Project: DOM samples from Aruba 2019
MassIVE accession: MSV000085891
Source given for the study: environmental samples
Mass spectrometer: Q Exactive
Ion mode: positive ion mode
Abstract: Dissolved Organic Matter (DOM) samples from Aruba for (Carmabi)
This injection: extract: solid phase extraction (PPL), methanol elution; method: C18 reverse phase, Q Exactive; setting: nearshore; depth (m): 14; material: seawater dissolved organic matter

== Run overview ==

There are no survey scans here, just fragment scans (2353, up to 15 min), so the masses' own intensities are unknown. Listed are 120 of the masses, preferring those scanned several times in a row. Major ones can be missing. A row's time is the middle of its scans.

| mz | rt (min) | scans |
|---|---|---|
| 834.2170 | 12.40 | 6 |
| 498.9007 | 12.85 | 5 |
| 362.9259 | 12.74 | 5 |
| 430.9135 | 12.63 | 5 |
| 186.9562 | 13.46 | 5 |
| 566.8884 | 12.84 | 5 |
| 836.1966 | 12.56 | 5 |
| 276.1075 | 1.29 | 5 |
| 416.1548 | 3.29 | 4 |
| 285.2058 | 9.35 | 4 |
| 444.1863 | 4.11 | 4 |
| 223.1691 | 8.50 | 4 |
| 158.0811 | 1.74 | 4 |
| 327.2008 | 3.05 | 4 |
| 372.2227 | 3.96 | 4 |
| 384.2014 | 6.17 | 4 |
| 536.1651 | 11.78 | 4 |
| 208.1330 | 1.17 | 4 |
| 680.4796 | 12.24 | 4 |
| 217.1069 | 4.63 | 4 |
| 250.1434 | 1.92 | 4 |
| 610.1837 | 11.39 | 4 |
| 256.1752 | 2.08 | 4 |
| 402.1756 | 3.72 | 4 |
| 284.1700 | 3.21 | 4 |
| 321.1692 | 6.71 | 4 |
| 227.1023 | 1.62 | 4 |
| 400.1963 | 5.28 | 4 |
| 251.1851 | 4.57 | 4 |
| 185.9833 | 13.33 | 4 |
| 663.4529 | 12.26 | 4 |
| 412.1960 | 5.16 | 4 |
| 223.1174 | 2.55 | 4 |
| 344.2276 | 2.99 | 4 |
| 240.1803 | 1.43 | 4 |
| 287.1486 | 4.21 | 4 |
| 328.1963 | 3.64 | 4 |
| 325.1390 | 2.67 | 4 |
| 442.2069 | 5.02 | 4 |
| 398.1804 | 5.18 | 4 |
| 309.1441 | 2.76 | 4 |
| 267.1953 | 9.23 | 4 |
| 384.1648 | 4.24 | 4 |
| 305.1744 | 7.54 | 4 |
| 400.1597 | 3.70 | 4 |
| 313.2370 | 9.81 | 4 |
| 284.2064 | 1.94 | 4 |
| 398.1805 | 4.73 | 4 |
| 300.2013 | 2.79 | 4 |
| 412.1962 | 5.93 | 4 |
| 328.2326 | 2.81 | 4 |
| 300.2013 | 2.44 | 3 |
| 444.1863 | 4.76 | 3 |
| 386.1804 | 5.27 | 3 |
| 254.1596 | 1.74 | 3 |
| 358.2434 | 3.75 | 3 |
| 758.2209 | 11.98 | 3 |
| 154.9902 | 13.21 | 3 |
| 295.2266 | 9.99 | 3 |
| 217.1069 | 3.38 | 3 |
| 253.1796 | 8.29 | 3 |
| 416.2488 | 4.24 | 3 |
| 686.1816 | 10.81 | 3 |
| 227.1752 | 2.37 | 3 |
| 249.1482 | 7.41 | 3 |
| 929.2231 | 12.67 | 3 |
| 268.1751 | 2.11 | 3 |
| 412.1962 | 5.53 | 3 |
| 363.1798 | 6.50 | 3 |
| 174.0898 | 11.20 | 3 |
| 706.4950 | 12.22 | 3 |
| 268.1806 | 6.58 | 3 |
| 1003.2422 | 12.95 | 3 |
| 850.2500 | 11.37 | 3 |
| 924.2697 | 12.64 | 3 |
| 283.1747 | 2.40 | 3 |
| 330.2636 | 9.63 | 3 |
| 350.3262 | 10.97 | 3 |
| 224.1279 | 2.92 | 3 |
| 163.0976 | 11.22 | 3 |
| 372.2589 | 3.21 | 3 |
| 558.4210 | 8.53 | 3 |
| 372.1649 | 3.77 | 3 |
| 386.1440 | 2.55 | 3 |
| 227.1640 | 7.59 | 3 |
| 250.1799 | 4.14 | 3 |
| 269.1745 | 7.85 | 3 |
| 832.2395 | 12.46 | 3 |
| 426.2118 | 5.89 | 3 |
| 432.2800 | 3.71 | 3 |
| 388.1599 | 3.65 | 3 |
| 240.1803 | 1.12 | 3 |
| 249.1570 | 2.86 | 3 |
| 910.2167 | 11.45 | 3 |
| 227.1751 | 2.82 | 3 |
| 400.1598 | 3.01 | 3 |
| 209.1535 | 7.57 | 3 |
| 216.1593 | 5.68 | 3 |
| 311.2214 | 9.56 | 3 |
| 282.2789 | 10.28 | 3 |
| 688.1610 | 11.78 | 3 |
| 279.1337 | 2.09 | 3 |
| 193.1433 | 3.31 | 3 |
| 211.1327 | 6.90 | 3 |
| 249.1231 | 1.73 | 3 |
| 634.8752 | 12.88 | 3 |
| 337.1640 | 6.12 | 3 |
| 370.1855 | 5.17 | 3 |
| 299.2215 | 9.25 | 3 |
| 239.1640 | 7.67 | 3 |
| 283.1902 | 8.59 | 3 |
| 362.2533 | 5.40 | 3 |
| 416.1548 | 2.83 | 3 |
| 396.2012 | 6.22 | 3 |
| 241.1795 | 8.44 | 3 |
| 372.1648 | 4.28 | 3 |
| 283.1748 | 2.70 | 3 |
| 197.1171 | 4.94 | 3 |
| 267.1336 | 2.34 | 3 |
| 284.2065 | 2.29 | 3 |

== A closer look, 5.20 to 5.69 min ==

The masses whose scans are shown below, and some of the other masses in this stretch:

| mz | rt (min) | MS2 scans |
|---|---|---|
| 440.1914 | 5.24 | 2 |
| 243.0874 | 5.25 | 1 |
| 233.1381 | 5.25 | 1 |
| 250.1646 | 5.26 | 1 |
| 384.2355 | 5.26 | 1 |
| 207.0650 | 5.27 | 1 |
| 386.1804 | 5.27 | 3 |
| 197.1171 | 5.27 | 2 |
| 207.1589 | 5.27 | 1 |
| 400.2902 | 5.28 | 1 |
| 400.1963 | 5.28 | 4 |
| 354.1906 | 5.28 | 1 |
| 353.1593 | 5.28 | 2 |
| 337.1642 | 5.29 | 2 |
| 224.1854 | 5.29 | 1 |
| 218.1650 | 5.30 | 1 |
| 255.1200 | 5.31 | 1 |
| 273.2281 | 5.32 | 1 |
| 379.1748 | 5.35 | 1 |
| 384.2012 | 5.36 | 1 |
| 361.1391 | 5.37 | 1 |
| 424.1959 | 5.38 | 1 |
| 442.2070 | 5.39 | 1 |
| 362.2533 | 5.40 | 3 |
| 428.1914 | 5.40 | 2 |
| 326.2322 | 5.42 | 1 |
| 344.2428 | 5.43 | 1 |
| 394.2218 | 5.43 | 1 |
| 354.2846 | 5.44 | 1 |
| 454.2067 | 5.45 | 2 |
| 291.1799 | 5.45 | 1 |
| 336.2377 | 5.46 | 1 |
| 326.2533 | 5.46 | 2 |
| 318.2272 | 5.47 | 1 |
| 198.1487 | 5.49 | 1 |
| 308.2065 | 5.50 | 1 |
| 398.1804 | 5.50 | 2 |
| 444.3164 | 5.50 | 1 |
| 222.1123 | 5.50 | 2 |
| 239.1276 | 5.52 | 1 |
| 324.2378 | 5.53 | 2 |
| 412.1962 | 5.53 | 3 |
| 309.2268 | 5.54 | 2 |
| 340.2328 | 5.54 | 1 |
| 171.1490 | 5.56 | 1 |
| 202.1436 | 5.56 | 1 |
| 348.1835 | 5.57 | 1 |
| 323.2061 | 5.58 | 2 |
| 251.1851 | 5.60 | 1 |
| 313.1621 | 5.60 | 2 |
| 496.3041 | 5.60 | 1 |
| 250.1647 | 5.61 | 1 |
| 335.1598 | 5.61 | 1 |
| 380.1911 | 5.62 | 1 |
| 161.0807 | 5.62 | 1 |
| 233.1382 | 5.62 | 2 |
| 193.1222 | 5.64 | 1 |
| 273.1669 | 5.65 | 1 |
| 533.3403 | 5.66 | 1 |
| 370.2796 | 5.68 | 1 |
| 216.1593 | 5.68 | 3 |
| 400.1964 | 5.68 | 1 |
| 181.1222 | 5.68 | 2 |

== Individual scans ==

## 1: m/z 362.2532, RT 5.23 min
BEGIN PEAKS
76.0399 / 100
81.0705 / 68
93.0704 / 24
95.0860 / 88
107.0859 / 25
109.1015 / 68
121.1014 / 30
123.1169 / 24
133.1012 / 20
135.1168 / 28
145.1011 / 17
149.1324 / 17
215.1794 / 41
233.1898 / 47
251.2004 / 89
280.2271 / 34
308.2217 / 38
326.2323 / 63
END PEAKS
C18H36NO6+; most likely C18H35NO6 as [M+H]+. No structure assigned. (p = 0.99).
Structure candidates for C18H35NO6 [M+H]+, most likely first: O=C(O)CNC(=O)CCCCCCCC(O)C(O)CCCCCCO (in silico), p=16% | not listed, p=84%
Peak formulas, by exact mass: 76.0399 C2H6NO2+ | 81.0705 C6H9+ | 93.0704 C7H9+ | 95.0860 C7H11+ | 107.0859 C8H11+ | 109.1015 C8H13+ | 121.1014 C9H13+ | 123.1169 C9H15+ | 133.1012 C10H13+ | 135.1168 C10H15+ | 145.1011 C11H13+ | 149.1324 C11H17+ | 215.1794 C16H23+ | 233.1898 C16H25O+ | 251.2004 C16H27O2+ | 280.2271 C17H30NO2+ | 308.2217 C18H30NO3+ (loss of 3 H2O) | 326.2323 C18H32NO4+ (loss of 2 H2O)

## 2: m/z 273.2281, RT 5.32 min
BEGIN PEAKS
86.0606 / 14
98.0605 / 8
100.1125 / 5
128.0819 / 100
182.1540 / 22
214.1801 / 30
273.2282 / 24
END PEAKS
C13H29N4O2+; most likely C13H28N4O2 as [M+H]+. No structure assigned. (p = 0.90).
Structure candidates for C13H28N4O2 [M+H]+, most likely first: 3-carbamimidamido-N-(2-methoxyheptyl)-2-methylpropanamide, CCCCCC(CNC(=O)C(C)CNC(=N)N)OC, p=20% | CCCCCC(CNC(=O)C(C)CNC=NN)OC, p=17% | not listed, p=63%
Peak formulas, by exact mass: 86.0606 C4H8NO+ | 98.0605 C5H8NO+ | 100.1125 C6H14N+ | 128.0819 C5H10N3O+ | 182.1540 C11H20NO+ (loss of C2H9N3O) | 214.1801 C12H24NO2+ (loss of CH5N3) | 273.2282 C13H29N4O2+ (precursor)

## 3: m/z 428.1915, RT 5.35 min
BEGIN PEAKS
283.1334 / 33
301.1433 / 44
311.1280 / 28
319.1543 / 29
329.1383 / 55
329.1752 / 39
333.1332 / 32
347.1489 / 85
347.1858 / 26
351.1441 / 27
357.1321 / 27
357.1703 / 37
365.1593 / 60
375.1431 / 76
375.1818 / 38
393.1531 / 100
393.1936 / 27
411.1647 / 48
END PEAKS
C20H30NO9+; most likely C20H26O9 as [M+NH4]+. No structure assigned. (p = 0.94).
Peak formulas, by exact mass: 283.1334 C18H19O3+ | 301.1433 C18H21O4+ | 311.1280 C19H19O4+ | 319.1543 C18H23O5+ | 329.1383 C19H21O5+ | 333.1332 C18H21O6+ | 347.1489 C19H23O6+ | 351.1441 C18H23O7+ (loss of C2H7NO2) | 365.1593 C19H25O7+ (loss of CH5NO2) | 375.1431 C20H23O7+ (loss of 2 H2O + NH3) | 411.1647 C20H27O9+ (loss of NH3)

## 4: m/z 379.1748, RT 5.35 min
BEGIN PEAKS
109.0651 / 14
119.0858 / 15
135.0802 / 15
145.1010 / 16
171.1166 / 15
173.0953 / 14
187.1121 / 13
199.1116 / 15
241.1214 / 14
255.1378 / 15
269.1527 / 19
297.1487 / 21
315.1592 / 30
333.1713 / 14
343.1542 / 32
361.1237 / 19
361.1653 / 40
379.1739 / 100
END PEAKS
Ion formula C20H27O7+; adduct and structure open. (p = 1.00).
Peak formulas, by exact mass: 109.0651 C7H9O+ | 119.0858 C9H11+ | 135.0802 C9H11O+ | 145.1010 C11H13+ | 171.1166 C13H15+ | 187.1121 C13H15O+ | 199.1116 C14H15O+ | 255.1378 C17H19O2+ | 297.1487 C19H21O3+ | 315.1592 C19H23O4+ (loss of CH2O2 + H2O) | 333.1713 C19H25O5+ (loss of CH2O2) | 343.1542 C20H23O5+ (loss of 2 H2O) | 361.1653 C20H25O6+ (loss of H2O) | 379.1739 C20H27O7+ (precursor)

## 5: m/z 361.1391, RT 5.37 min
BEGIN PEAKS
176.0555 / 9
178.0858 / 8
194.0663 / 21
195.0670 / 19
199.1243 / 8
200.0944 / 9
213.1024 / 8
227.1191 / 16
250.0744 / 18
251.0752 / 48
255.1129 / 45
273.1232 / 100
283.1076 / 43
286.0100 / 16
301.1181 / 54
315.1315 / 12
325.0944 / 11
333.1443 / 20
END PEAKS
C18H21N2O6+; most likely C18H20N2O6 as [M+H]+. No structure assigned. (p = 0.92).
Structure candidates for C18H20N2O6 [M+H]+, most likely first: CC1=C(CCC(=O)O)C(=Cc2[nH]c(C=O)c(C)c2CCC(=O)O)NC1=O (in silico), p=9% | Cc1c(-c2[nH]c(C=O)c(CCC(=O)O)c2C)[nH]c(C=O)c1CCC(=O)O (in silico), p=3% | Cc1c(C=O)[nH]c(-c2[nH]c(C=O)c(C)c2CCC(=O)O)c1CCC(=O)O (in silico), p=3% | not listed, p=85%
Peak formulas, by exact mass: 176.0555 C6H10NO5+ | 178.0858 C10H12NO2+ | 194.0663 C6H12NO6+ | 199.1243 C13H15N2+ | 213.1024 C13H13N2O+ | 227.1191 C14H15N2O+ | 250.0744 C15H10N2O2+• | 255.1129 C15H15N2O2+ | 273.1232 C15H17N2O3+ (loss of C3H4O3) | 283.1076 C16H15N2O3+ (loss of C2H6O3) | 301.1181 C16H17N2O4+ (loss of C2H4O2) | 325.0944 C18H15NO5+• | 333.1443 C17H21N2O5+ (loss of CO)

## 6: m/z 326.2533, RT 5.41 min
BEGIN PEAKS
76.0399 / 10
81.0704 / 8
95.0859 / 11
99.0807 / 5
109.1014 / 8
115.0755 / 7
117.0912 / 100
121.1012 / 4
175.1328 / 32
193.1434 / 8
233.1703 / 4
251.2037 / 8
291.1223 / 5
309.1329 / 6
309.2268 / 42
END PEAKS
C15H36NO6+; most likely C15H32O6 as [M+NH4]+. No structure assigned. (p = 0.96).
Peak formulas, by exact mass: 81.0704 C6H9+ | 95.0859 C7H11+ | 99.0807 C6H11O+ | 109.1014 C8H13+ | 115.0755 C6H11O2+ | 117.0912 C6H13O2+ | 121.1012 C9H13+ | 175.1328 C9H19O3+ | 193.1434 C9H21O4+ | 309.2268 C15H33O6+ (loss of NH3)

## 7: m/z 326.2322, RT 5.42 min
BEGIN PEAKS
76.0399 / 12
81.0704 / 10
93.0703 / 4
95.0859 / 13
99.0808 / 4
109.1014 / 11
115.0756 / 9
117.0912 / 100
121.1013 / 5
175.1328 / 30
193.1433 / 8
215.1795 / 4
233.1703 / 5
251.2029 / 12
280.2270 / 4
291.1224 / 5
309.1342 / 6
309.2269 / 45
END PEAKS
Ion formula C18H32NO4+; adduct and structure open. (p = 0.98).
Peak formulas, by exact mass: 76.0399 C2H6NO2+ | 81.0704 C6H9+ | 93.0703 C7H9+ | 95.0859 C7H11+ | 99.0808 C6H11O+ | 109.1014 C8H13+ | 115.0756 C6H11O2+ | 117.0912 C6H13O2+ | 121.1013 C9H13+ | 175.1328 C9H19O3+ | 193.1433 C9H21O4+ | 215.1795 C16H23+ | 280.2270 C17H30NO2+ (loss of CH2O2)

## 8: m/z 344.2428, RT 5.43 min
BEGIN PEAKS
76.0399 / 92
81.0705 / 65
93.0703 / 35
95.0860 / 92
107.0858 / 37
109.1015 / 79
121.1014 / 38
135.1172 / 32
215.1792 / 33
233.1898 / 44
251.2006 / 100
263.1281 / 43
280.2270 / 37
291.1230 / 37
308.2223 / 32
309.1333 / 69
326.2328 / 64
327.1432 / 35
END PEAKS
C18H34NO5+; most likely C18H33NO5 as [M+H]+. No structure assigned. (p = 0.88).
Structure candidates for C18H33NO5 [M+H]+, most likely first: O=C(O)CNC(=O)CCCCCCCCC(=O)CCCCCCO (in silico), p=12% | 16-(carboxymethylamino)-16-oxohexadecanoic acid, O=C(O)CCCCCCCCCCCCCCC(=O)NCC(=O)O (in silico), p=3% | not listed, p=85%
Peak formulas, by exact mass: 76.0399 C2H6NO2+ | 81.0705 C6H9+ | 93.0703 C7H9+ | 95.0860 C7H11+ | 107.0858 C8H11+ | 109.1015 C8H13+ | 121.1014 C9H13+ | 135.1172 C10H15+ | 215.1792 C16H23+ | 233.1898 C16H25O+ | 251.2006 C16H27O2+ (loss of C2H7NO3) | 280.2270 C17H30NO2+ (loss of CH2O2 + H2O) | 308.2223 C18H30NO3+ (loss of 2 H2O) | 326.2328 C18H32NO4+ (loss of H2O)

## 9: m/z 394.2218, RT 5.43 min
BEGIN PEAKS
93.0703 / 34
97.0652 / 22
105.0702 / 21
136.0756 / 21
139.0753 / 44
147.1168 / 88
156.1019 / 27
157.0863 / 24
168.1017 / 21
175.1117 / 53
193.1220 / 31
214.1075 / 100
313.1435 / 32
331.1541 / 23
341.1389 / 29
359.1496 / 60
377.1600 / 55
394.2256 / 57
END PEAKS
By mass alone: 157.0863 C8H13O3+, 156.1019 C8H14NO2+, 147.1168 C11H15+, 136.0756 C8H10NO+, 105.0702 C8H9+, 97.0652 C6H9O+, 93.0703 C7H9+. No formula scored well. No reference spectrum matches.

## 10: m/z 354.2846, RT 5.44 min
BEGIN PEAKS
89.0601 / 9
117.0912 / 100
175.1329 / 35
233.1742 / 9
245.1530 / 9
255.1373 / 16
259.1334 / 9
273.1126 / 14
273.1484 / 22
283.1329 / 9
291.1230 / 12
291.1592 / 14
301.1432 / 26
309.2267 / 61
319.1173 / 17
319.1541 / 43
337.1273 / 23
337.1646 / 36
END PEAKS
C17H40NO6+; most likely C17H36O6 as [M+NH4]+. No structure assigned. Some main peaks are unassigned, so the spectrum may be mixed.

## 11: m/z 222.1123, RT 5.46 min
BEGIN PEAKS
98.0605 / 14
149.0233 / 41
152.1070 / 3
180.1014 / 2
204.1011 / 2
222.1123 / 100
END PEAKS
C12H16NO3+; most likely C12H15NO3 as [M+H]+. No structure assigned. (p = 0.93).
Structure candidates for C12H15NO3 [M+H]+, most likely first: 4-(diethylcarbamoyl)benzoic acid, CCN(CC)C(=O)c1ccc(C(=O)O)cc1, p=30% | 3-(Diethylcarbamoyl)benzoic acid, CCN(CC)C(=O)c1cccc(C(=O)O)c1, p=11% | not listed, p=59%
Peak formulas, by exact mass: 98.0605 C5H8NO+ | 149.0233 C8H5O3+ (loss of C4H11N) | 152.1070 C9H14NO+ (loss of C3H2O2) | 180.1014 C10H14NO2+ (loss of C2H2O) | 222.1123 C12H16NO3+ (precursor)

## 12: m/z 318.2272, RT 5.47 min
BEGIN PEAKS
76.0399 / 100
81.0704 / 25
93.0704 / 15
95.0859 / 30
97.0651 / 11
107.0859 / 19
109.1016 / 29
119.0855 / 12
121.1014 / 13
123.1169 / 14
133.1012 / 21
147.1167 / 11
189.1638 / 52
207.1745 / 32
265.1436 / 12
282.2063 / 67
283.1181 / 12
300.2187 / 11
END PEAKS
C16H32NO5+; most likely C16H31NO5 as [M+H]+. No structure assigned. (p = 0.96). Class: Carboxylic acids and derivatives.
Peak formulas, by exact mass: 76.0399 C2H6NO2+ | 81.0704 C6H9+ | 93.0704 C7H9+ | 95.0859 C7H11+ | 97.0651 C6H9O+ | 107.0859 C8H11+ | 109.1016 C8H13+ | 119.0855 C9H11+ | 121.1014 C9H13+ | 123.1169 C9H15+ | 133.1012 C10H13+ | 147.1167 C11H15+ | 189.1638 C14H21+ | 207.1745 C14H23O+ | 282.2063 C16H28NO3+ (loss of 2 H2O)

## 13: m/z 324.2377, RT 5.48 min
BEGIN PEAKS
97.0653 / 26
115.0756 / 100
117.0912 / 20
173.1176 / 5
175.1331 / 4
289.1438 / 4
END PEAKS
C15H34NO6+; most likely C15H30O6 as [M+NH4]+. No structure assigned. (p = 1.00).
Peak formulas, by exact mass: 97.0653 C6H9O+ | 115.0756 C6H11O2+ | 117.0912 C6H13O2+ | 173.1176 C9H17O3+ | 175.1331 C9H19O3+

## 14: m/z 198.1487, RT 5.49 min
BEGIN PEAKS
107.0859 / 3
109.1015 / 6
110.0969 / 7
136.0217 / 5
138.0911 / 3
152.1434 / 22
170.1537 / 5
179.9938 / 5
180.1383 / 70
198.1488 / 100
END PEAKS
Ion formula C11H20NO2+; adduct and structure open. (p = 1.00).
Peak formulas, by exact mass: 107.0859 C8H11+ (loss of C3H9NO2) | 109.1015 C8H13+ (loss of C3H7NO2) | 110.0969 C7H12N+ (loss of C4H8O2) | 138.0911 C8H12NO+ (loss of C3H8O) | 152.1434 C10H18N+ (loss of CH2O2) | 170.1537 C10H20NO+ (loss of CO) | 180.1383 C11H18NO+ (loss of H2O) | 198.1488 C11H20NO2+ (precursor)

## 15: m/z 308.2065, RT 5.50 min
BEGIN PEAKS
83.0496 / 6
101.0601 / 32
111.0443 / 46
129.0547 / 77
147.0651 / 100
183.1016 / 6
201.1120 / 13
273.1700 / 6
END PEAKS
C14H30NO6+; most likely C14H26O6 as [M+NH4]+. No structure assigned. (p = 0.99). Class: Fatty Acyls.
Structure candidates for C14H26O6 [M+NH4]+, most likely first: AA-BD2 linear, O=C(CCCCC(=O)OCCCCO)OCCCCO, p=8% | bis(1-hydroxybutyl) hexanedioate, CCCC(O)OC(=O)CCCCC(=O)OC(O)CCC, p=5% | not listed, p=87%
Peak formulas, by exact mass: 83.0496 C5H7O+ | 101.0601 C5H9O2+ | 111.0443 C6H7O2+ | 129.0547 C6H9O3+ | 147.0651 C6H11O4+ | 273.1700 C14H25O5+ (loss of H2O + NH3)

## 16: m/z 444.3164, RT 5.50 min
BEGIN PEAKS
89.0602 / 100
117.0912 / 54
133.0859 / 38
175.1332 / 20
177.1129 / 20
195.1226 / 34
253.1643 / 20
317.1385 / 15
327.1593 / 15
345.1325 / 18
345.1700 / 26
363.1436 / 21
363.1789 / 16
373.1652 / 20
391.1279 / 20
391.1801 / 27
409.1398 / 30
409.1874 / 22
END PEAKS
C20H46NO9+; most likely C20H42O9 as [M+NH4]+. No structure assigned. (p = 0.96).
Peak formulas, by exact mass: 89.0602 C4H9O2+ | 117.0912 C6H13O2+ | 133.0859 C6H13O3+ | 175.1332 C9H19O3+ | 177.1129 C8H17O4+ | 195.1226 C8H19O5+ | 253.1643 C11H25O6+

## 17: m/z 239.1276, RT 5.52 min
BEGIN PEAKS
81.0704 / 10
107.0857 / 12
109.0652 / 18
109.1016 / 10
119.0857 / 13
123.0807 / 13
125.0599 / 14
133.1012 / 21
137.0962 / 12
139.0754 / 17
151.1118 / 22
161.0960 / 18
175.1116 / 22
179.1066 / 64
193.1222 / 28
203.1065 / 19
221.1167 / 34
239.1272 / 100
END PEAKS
C13H19O4+; most likely C13H18O4 as [M+H]+. No structure assigned. (p = 0.89).
Peak formulas, by exact mass: 81.0704 C6H9+ | 107.0857 C8H11+ | 109.0652 C7H9O+ | 109.1016 C8H13+ | 119.0857 C9H11+ | 123.0807 C8H11O+ | 125.0599 C7H9O2+ | 133.1012 C10H13+ | 137.0962 C9H13O+ | 139.0754 C8H11O2+ | 151.1118 C10H15O+ (loss of C3H4O3) | 161.0960 C11H13O+ (loss of C2H6O3) | 175.1116 C12H15O+ (loss of CH2O2 + H2O) | 179.1066 C11H15O2+ (loss of C2H4O2) | 193.1222 C12H17O2+ (loss of CH2O2) | 203.1065 C13H15O2+ (loss of 2 H2O) | 221.1167 C13H17O3+ (loss of H2O) | 239.1272 C13H19O4+ (precursor)

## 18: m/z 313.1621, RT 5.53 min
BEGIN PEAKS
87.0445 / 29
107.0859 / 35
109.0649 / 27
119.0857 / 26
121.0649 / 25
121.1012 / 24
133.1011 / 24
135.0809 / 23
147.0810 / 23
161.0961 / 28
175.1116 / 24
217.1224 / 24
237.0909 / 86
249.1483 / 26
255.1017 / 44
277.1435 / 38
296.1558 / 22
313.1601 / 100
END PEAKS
By mass alone: 135.0809 C9H11O+, 133.1011 C10H13+, 121.1012 C9H13+, 121.0649 C8H9O+, 119.0857 C9H11+, 109.0649 C7H9O+, 107.0859 C8H11+, 87.0445 C4H7O2+. No formula scored well. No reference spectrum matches.

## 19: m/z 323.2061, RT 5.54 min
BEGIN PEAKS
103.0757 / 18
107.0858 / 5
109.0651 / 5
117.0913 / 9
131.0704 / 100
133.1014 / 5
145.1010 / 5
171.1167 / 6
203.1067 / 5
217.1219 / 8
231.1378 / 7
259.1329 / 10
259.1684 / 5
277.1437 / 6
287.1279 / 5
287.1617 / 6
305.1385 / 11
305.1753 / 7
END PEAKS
Ion formula probably C15H31O7+. (p = 0.59).
Peak formulas, by exact mass: 103.0757 C5H11O2+ | 107.0858 C8H11+ | 109.0651 C7H9O+ | 117.0913 C6H13O2+ | 131.0704 C6H11O3+ | 133.1014 C10H13+ | 145.1010 C11H13+ | 171.1167 C13H15+

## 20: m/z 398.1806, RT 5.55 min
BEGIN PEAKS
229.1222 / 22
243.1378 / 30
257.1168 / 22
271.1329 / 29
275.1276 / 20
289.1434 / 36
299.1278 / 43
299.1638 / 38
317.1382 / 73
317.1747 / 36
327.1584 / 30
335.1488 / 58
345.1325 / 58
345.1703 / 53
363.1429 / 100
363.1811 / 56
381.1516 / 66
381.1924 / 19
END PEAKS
C19H28NO8+; most likely C19H24O8 as [M+NH4]+. No structure assigned. (p = 0.96).
Peak formulas, by exact mass: 229.1222 C15H17O2+ | 243.1378 C16H19O2+ | 257.1168 C16H17O3+ | 271.1329 C17H19O3+ | 275.1276 C16H19O4+ | 289.1434 C17H21O4+ | 299.1278 C18H19O4+ | 317.1382 C18H21O5+ | 335.1488 C18H23O6+ (loss of CH5NO2)

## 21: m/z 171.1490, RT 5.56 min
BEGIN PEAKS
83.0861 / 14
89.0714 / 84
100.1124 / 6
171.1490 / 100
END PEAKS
C9H19N2O+; most likely C9H18N2O as [M+H]+. No structure assigned. (p = 0.94).
Structure candidates for C9H18N2O [M+H]+, most likely first: 2-amino-N-cyclohexylpropanamide, CC(N)C(=O)NC1CCCCC1, p=8% | 2-(methylamino)-N-(1-methylcyclopentyl)acetamide, CNCC(=O)NC1(C)CCCC1, p=4% | 1-Cyclohexyl-3-ethylurea, CCNC(=O)NC1CCCCC1, p=4% | not listed, p=84%
Peak formulas, by exact mass: 83.0861 C6H11+ (loss of C3H8N2O) | 89.0714 C3H9N2O+ (loss of C6H10) | 100.1124 C6H14N+ (loss of C3H5NO) | 171.1490 C9H19N2O+ (precursor)

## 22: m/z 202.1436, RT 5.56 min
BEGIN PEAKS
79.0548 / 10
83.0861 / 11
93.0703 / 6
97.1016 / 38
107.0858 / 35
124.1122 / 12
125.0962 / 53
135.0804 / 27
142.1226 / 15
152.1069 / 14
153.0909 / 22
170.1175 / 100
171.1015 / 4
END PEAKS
Ion formula C10H20NO3+; adduct and structure open. (p = 1.00).
Peak formulas, by exact mass: 79.0548 C6H7+ | 83.0861 C6H11+ | 93.0703 C7H9+ | 97.1016 C7H13+ | 107.0858 C8H11+ | 124.1122 C8H14N+ (loss of C2H6O3) | 125.0962 C8H13O+ (loss of C2H7NO2) | 135.0804 C9H11O+ | 142.1226 C8H16NO+ (loss of C2H4O2) | 152.1069 C9H14NO+ | 153.0909 C9H13O2+ | 170.1175 C9H16NO2+ (loss of CH4O) | 171.1015 C9H15O3+ (loss of CH5N)

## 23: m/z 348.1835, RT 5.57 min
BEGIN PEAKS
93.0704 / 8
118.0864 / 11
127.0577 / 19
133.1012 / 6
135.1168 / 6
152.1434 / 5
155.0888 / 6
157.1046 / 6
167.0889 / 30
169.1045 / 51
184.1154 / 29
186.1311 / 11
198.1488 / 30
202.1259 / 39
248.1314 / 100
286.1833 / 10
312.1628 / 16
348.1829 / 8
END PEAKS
C16H30NO5S+; most likely C16H29NO5S as [M+H]+. No structure assigned. (p = 0.84).
Peak formulas, by exact mass: 93.0704 C7H9+ | 118.0864 C5H12NO2+ | 127.0577 C7H11S+ | 133.1012 C10H13+ | 135.1168 C10H15+ | 152.1434 C10H18N+ | 155.0888 C9H15S+ | 157.1046 C9H17S+ | 167.0889 C10H15S+ | 169.1045 C10H17S+ | 184.1154 C10H18NS+ | 186.1311 C10H20NS+ | 198.1488 C11H20NO2+ | 202.1259 C10H20NOS+ | 248.1314 C11H22NO3S+ | 286.1833 C15H28NO2S+ (loss of CH2O3) | 312.1628 C16H26NO3S+ (loss of 2 H2O) | 348.1829 C16H30NO5S+ (precursor)

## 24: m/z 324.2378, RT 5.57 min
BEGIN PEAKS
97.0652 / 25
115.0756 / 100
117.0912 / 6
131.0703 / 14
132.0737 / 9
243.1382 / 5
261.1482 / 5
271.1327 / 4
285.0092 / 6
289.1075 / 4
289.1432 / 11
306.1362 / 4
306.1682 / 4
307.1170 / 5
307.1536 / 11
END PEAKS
Ion formula probably C15H34NO6+. The call may need more than this one scan. (p = 0.70).
Peak formulas, by exact mass: 97.0652 C6H9O+ | 115.0756 C6H11O2+ | 117.0912 C6H13O2+ | 131.0703 C6H11O3+

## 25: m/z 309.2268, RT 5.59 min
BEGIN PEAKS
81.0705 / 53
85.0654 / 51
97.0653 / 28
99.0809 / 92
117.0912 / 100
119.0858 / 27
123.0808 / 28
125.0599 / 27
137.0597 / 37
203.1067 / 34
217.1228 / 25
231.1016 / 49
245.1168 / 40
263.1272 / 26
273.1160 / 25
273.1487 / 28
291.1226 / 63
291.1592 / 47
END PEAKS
Elutes with scan 6, and together they fit one molecule, C15H32O6, as [M+NH4]+ there and [M+H]+ here. The ion is then C15H33O6+.
Peak formulas, by exact mass: 81.0705 C6H9+ | 85.0654 C5H9O+ | 97.0653 C6H9O+ | 99.0809 C6H11O+ | 117.0912 C6H13O2+ | 119.0858 C9H11+ | 123.0808 C8H11O+ | 125.0599 C7H9O2+ | 137.0597 C8H9O2+

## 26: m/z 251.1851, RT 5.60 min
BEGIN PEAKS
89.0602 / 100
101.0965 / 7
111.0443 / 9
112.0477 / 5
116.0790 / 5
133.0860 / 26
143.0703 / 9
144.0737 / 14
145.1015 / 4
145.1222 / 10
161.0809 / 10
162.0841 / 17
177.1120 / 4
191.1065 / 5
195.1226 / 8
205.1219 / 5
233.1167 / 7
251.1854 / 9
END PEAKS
[M+H]+ of C12H26O5; best candidate, uncertain: Tetraethyleneglycol monobutyl ether, CCCCOCCOCCOCCOCCO. (p = 0.51).
Structure candidates for C12H26O5 [M+H]+, most likely first: Tetraethyleneglycol monobutyl ether, CCCCOCCOCCOCCOCCO, p=51% | not listed, p=49%
Peak formulas, by exact mass: 89.0602 C4H9O2+ | 101.0965 C6H13O+ | 111.0443 C6H7O2+ | 133.0860 C6H13O3+ | 145.1222 C8H17O2+ | 177.1120 C8H17O4+ (loss of C4H10O) | 195.1226 C8H19O5+ (loss of C4H8) | 251.1854 C12H27O5+ (precursor)

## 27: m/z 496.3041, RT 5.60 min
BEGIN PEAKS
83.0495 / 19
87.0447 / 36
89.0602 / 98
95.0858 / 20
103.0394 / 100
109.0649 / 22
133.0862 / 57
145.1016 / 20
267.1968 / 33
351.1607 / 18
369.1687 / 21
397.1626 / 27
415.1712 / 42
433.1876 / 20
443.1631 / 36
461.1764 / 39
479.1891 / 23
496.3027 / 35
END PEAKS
By mass alone: 145.1016 C11H13+, 133.0862 C6H13O3+, 109.0649 C7H9O+, 103.0394 C4H7O3+, 95.0858 C7H11+, 89.0602 C4H9O2+, 87.0447 C4H7O2+, 83.0495 C5H7O+. Tentative formulas, best first: C23H47NO8P+, score 0.13. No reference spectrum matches.

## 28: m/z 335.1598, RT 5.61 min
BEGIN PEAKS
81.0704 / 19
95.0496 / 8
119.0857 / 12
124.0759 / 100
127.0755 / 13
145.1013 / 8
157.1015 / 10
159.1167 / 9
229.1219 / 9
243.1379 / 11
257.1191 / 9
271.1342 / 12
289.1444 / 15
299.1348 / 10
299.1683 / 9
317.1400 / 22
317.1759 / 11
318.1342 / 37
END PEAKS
Ion formula probably C17H23N2O5+. (p = 0.82).
Peak formulas, by exact mass: 81.0704 C6H9+ | 95.0496 C6H7O+ | 119.0857 C9H11+ | 124.0759 C7H10NO+ | 127.0755 C7H11O2+ | 145.1013 C11H13+ | 157.1015 C12H13+ | 159.1167 C12H15+ | 229.1219 C15H17O2+ | 243.1379 C16H19O2+ (loss of CH4N2O3) | 318.1342 C17H20NO5+ (loss of NH3)

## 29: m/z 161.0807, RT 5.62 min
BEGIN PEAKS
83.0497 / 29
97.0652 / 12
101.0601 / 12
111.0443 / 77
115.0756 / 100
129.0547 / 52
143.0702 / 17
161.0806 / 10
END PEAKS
Ion formula C7H13O4+; adduct and structure open. (p = 1.00).
Peak formulas, by exact mass: 83.0497 C5H7O+ (loss of C2H6O3) | 97.0652 C6H9O+ (loss of CH2O2 + H2O) | 101.0601 C5H9O2+ (loss of C2H4O2) | 111.0443 C6H7O2+ | 115.0756 C6H11O2+ (loss of CH2O2) | 129.0547 C6H9O3+ (loss of CH4O) | 143.0702 C7H11O3+ (loss of H2O) | 161.0806 C7H13O4+ (precursor)

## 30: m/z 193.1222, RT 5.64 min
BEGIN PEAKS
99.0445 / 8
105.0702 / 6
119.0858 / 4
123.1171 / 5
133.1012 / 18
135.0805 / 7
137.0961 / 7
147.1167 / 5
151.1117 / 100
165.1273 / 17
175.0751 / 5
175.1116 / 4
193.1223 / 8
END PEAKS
Ion formula C12H17O2+; adduct and structure open. (p = 1.00).
Peak formulas, by exact mass: 99.0445 C5H7O2+ (loss of C7H10) | 105.0702 C8H9+ (loss of C4H8O2) | 119.0858 C9H11+ (loss of C3H6O2) | 123.1171 C9H15+ (loss of C3H2O2) | 133.1012 C10H13+ (loss of C2H4O2) | 135.0805 C9H11O+ (loss of C3H6O) | 137.0961 C9H13O+ (loss of C3H4O) | 147.1167 C11H15+ (loss of CH2O2) | 151.1117 C10H15O+ (loss of C2H2O) | 165.1273 C11H17O+ (loss of CO) | 175.1116 C12H15O+ (loss of H2O) | 193.1223 C12H17O2+ (precursor)

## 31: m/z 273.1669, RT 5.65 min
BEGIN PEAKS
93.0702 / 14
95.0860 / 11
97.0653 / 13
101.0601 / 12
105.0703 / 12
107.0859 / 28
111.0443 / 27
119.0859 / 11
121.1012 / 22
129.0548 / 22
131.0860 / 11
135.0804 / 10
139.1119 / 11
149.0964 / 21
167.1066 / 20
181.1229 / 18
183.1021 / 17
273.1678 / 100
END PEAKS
Appears at about the same time as scan 26, and the two masses fit one molecule, C12H26O5, as [M+H]+ there and [M+Na]+ here. That would make the ion C12H26NaO5+.
Peak formulas, by exact mass: 93.0702 C7H9+ | 95.0860 C7H11+ | 97.0653 C6H9O+ | 101.0601 C5H9O2+ | 105.0703 C8H9+ | 107.0859 C8H11+ | 111.0443 C6H7O2+ | 119.0859 C9H11+ | 121.1012 C9H13+ | 129.0548 C6H9O3+ | 131.0860 C10H11+ | 135.0804 C9H11O+ | 139.1119 C9H15O+ | 149.0964 C10H13O+ | 167.1066 C10H15O2+ | 181.1229 C11H17O2+ | 273.1678 C12H26NaO5+ (precursor)

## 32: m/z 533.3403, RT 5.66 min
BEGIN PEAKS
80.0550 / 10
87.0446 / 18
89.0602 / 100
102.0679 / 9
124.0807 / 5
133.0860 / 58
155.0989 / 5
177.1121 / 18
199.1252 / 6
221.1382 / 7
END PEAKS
By mass alone: 133.0860 C6H13O3+, 89.0602 C4H9O2+, 87.0446 C4H7O2+. No formula scored well. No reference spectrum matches.

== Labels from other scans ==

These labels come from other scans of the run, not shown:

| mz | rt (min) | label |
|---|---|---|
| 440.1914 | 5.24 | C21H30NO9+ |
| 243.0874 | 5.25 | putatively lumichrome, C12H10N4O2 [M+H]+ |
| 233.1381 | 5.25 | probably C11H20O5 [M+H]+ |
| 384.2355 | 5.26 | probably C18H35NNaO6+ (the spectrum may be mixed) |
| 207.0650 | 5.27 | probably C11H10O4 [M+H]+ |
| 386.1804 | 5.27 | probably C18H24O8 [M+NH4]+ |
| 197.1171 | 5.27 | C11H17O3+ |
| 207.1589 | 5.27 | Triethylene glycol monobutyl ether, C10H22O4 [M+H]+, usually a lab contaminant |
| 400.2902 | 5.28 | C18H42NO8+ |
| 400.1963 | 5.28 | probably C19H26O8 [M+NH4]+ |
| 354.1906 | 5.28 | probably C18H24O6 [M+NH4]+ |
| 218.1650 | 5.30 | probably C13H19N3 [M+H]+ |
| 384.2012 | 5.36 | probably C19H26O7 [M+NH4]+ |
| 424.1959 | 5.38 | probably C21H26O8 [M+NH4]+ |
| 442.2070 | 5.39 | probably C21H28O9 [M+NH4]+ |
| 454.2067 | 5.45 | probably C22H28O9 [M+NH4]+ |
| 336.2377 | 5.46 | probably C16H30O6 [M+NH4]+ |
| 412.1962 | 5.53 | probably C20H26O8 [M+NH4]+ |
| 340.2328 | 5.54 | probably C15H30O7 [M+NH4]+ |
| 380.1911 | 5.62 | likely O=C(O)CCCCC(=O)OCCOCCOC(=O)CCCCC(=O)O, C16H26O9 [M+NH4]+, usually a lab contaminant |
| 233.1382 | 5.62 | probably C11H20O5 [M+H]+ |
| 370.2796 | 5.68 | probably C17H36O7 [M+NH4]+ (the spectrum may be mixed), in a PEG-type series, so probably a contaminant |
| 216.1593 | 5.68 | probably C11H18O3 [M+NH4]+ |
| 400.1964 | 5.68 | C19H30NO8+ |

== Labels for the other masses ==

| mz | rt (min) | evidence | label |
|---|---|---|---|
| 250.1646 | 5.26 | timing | probably [M+NH4]+ of the molecule that gives 233.1381 (C11H20O5) |
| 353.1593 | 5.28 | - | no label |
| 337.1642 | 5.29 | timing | probably [M+H]+ of the molecule that gives 354.1906 (C18H24O6) |
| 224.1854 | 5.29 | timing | probably [M+NH4]+ of the molecule that gives 207.1589 (Triethylene glycol monobutyl ether), usually a lab contaminant |
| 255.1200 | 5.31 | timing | probably [M+Na]+ of the molecule that gives 233.1381 (C11H20O5) |
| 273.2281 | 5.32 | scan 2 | probably C13H28N4O2 [M+H]+ |
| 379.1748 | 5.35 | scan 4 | C20H27O7+ |
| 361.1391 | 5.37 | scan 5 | probably C18H20N2O6 [M+H]+ |
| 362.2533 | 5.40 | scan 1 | probably C18H35NO6 [M+H]+ |
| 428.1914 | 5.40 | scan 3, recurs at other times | probably C20H26O9 [M+NH4]+ (perhaps background, or a peak's tail) |
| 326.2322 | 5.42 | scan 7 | C18H32NO4+ |
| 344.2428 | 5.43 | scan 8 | probably C18H33NO5 [M+H]+ |
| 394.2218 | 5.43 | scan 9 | no label |
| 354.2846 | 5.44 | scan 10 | probably C17H36O6 [M+NH4]+ (the spectrum may be mixed) |
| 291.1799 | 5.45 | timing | probably [M+H]+ of the molecule that gives 308.2065 (C14H26O6) |
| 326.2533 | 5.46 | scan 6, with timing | probably [M+NH4]+ of the molecule that gives 309.2268 (C15H32O6) |
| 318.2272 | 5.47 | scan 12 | probably C16H31NO5 [M+H]+ |
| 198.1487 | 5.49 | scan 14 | C11H20NO2+ |
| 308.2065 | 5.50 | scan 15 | probably C14H26O6 [M+NH4]+ |
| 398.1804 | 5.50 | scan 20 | probably C19H24O8 [M+NH4]+ |
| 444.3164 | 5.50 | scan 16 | probably C20H42O9 [M+NH4]+ |
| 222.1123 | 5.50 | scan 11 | probably C12H15NO3 [M+H]+ |
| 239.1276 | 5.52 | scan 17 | probably C13H18O4 [M+H]+ |
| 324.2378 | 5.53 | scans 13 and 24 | probably C15H30O6 [M+NH4]+ |
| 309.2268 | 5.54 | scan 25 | probably C15H32O6 [M+H]+ |
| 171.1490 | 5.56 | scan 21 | probably C9H18N2O [M+H]+ |
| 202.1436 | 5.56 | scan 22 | C10H20NO3+ |
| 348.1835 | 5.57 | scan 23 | probably C16H29NO5S [M+H]+ |
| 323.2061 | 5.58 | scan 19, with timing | probably [M+H]+ of the molecule that gives 340.2328 (C15H30O7) |
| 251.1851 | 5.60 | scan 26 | tentatively Tetraethyleneglycol monobutyl ether, C12H26O5 [M+H]+, usually a lab contaminant |
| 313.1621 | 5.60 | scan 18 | no label |
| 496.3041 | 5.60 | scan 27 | no label |
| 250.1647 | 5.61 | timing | probably [M+NH4]+ of the molecule that gives 233.1382 (C11H20O5) |
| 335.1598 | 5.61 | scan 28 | tentatively C17H23N2O5+ |
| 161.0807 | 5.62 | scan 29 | C7H13O4+ |
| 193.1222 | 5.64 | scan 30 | C12H17O2+ |
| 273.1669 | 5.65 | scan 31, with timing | probably [M+Na]+ of the molecule that gives 251.1851 (tentatively Tetraethyleneglycol monobutyl ether), usually a lab contaminant |
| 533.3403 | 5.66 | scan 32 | no label |
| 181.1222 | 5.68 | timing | probably [M+H-H2O]+ of the molecule that gives 216.1593 (C11H18O3) |

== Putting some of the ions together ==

- At 5.25 min, 3 masses probably come from one molecule, C11H20O5: 233.1381 [M+H]+, 255.1200 [M+Na]+ and 250.1646 [M+NH4]+.
- At 5.27 min, 2 masses probably come from one molecule, Triethylene glycol monobutyl ether (C10H22O4), usually a lab contaminant: 207.1589 [M+H]+ and 224.1854 [M+NH4]+.
- At 5.28 min, 2 masses probably come from one molecule, C18H24O6: 354.1906 [M+NH4]+ and 337.1642 [M+H]+.
- At 5.50 min, 2 masses probably come from one molecule, C14H26O6: 308.2065 [M+NH4]+ and 291.1799 [M+H]+.
- At 5.54 min, 2 masses probably come from one molecule, C15H32O6: 309.2268 [M+H]+ and 326.2533 [M+NH4]+.
- At 5.54 min, 2 masses probably come from one molecule, C15H30O7: 340.2328 [M+NH4]+ and 323.2061 [M+H]+.
- At 5.60 min, 2 masses probably come from one molecule, tentatively Tetraethyleneglycol monobutyl ether (C12H26O5), usually a lab contaminant: 251.1851 [M+H]+ and 273.1669 [M+Na]+.
- At 5.62 min, 2 masses probably come from one molecule, C11H20O5: 233.1382 [M+H]+ and 250.1647 [M+NH4]+.
- At 5.68 min, 2 masses probably come from one molecule, C11H18O3: 216.1593 [M+NH4]+ and 181.1222 [M+H-H2O]+.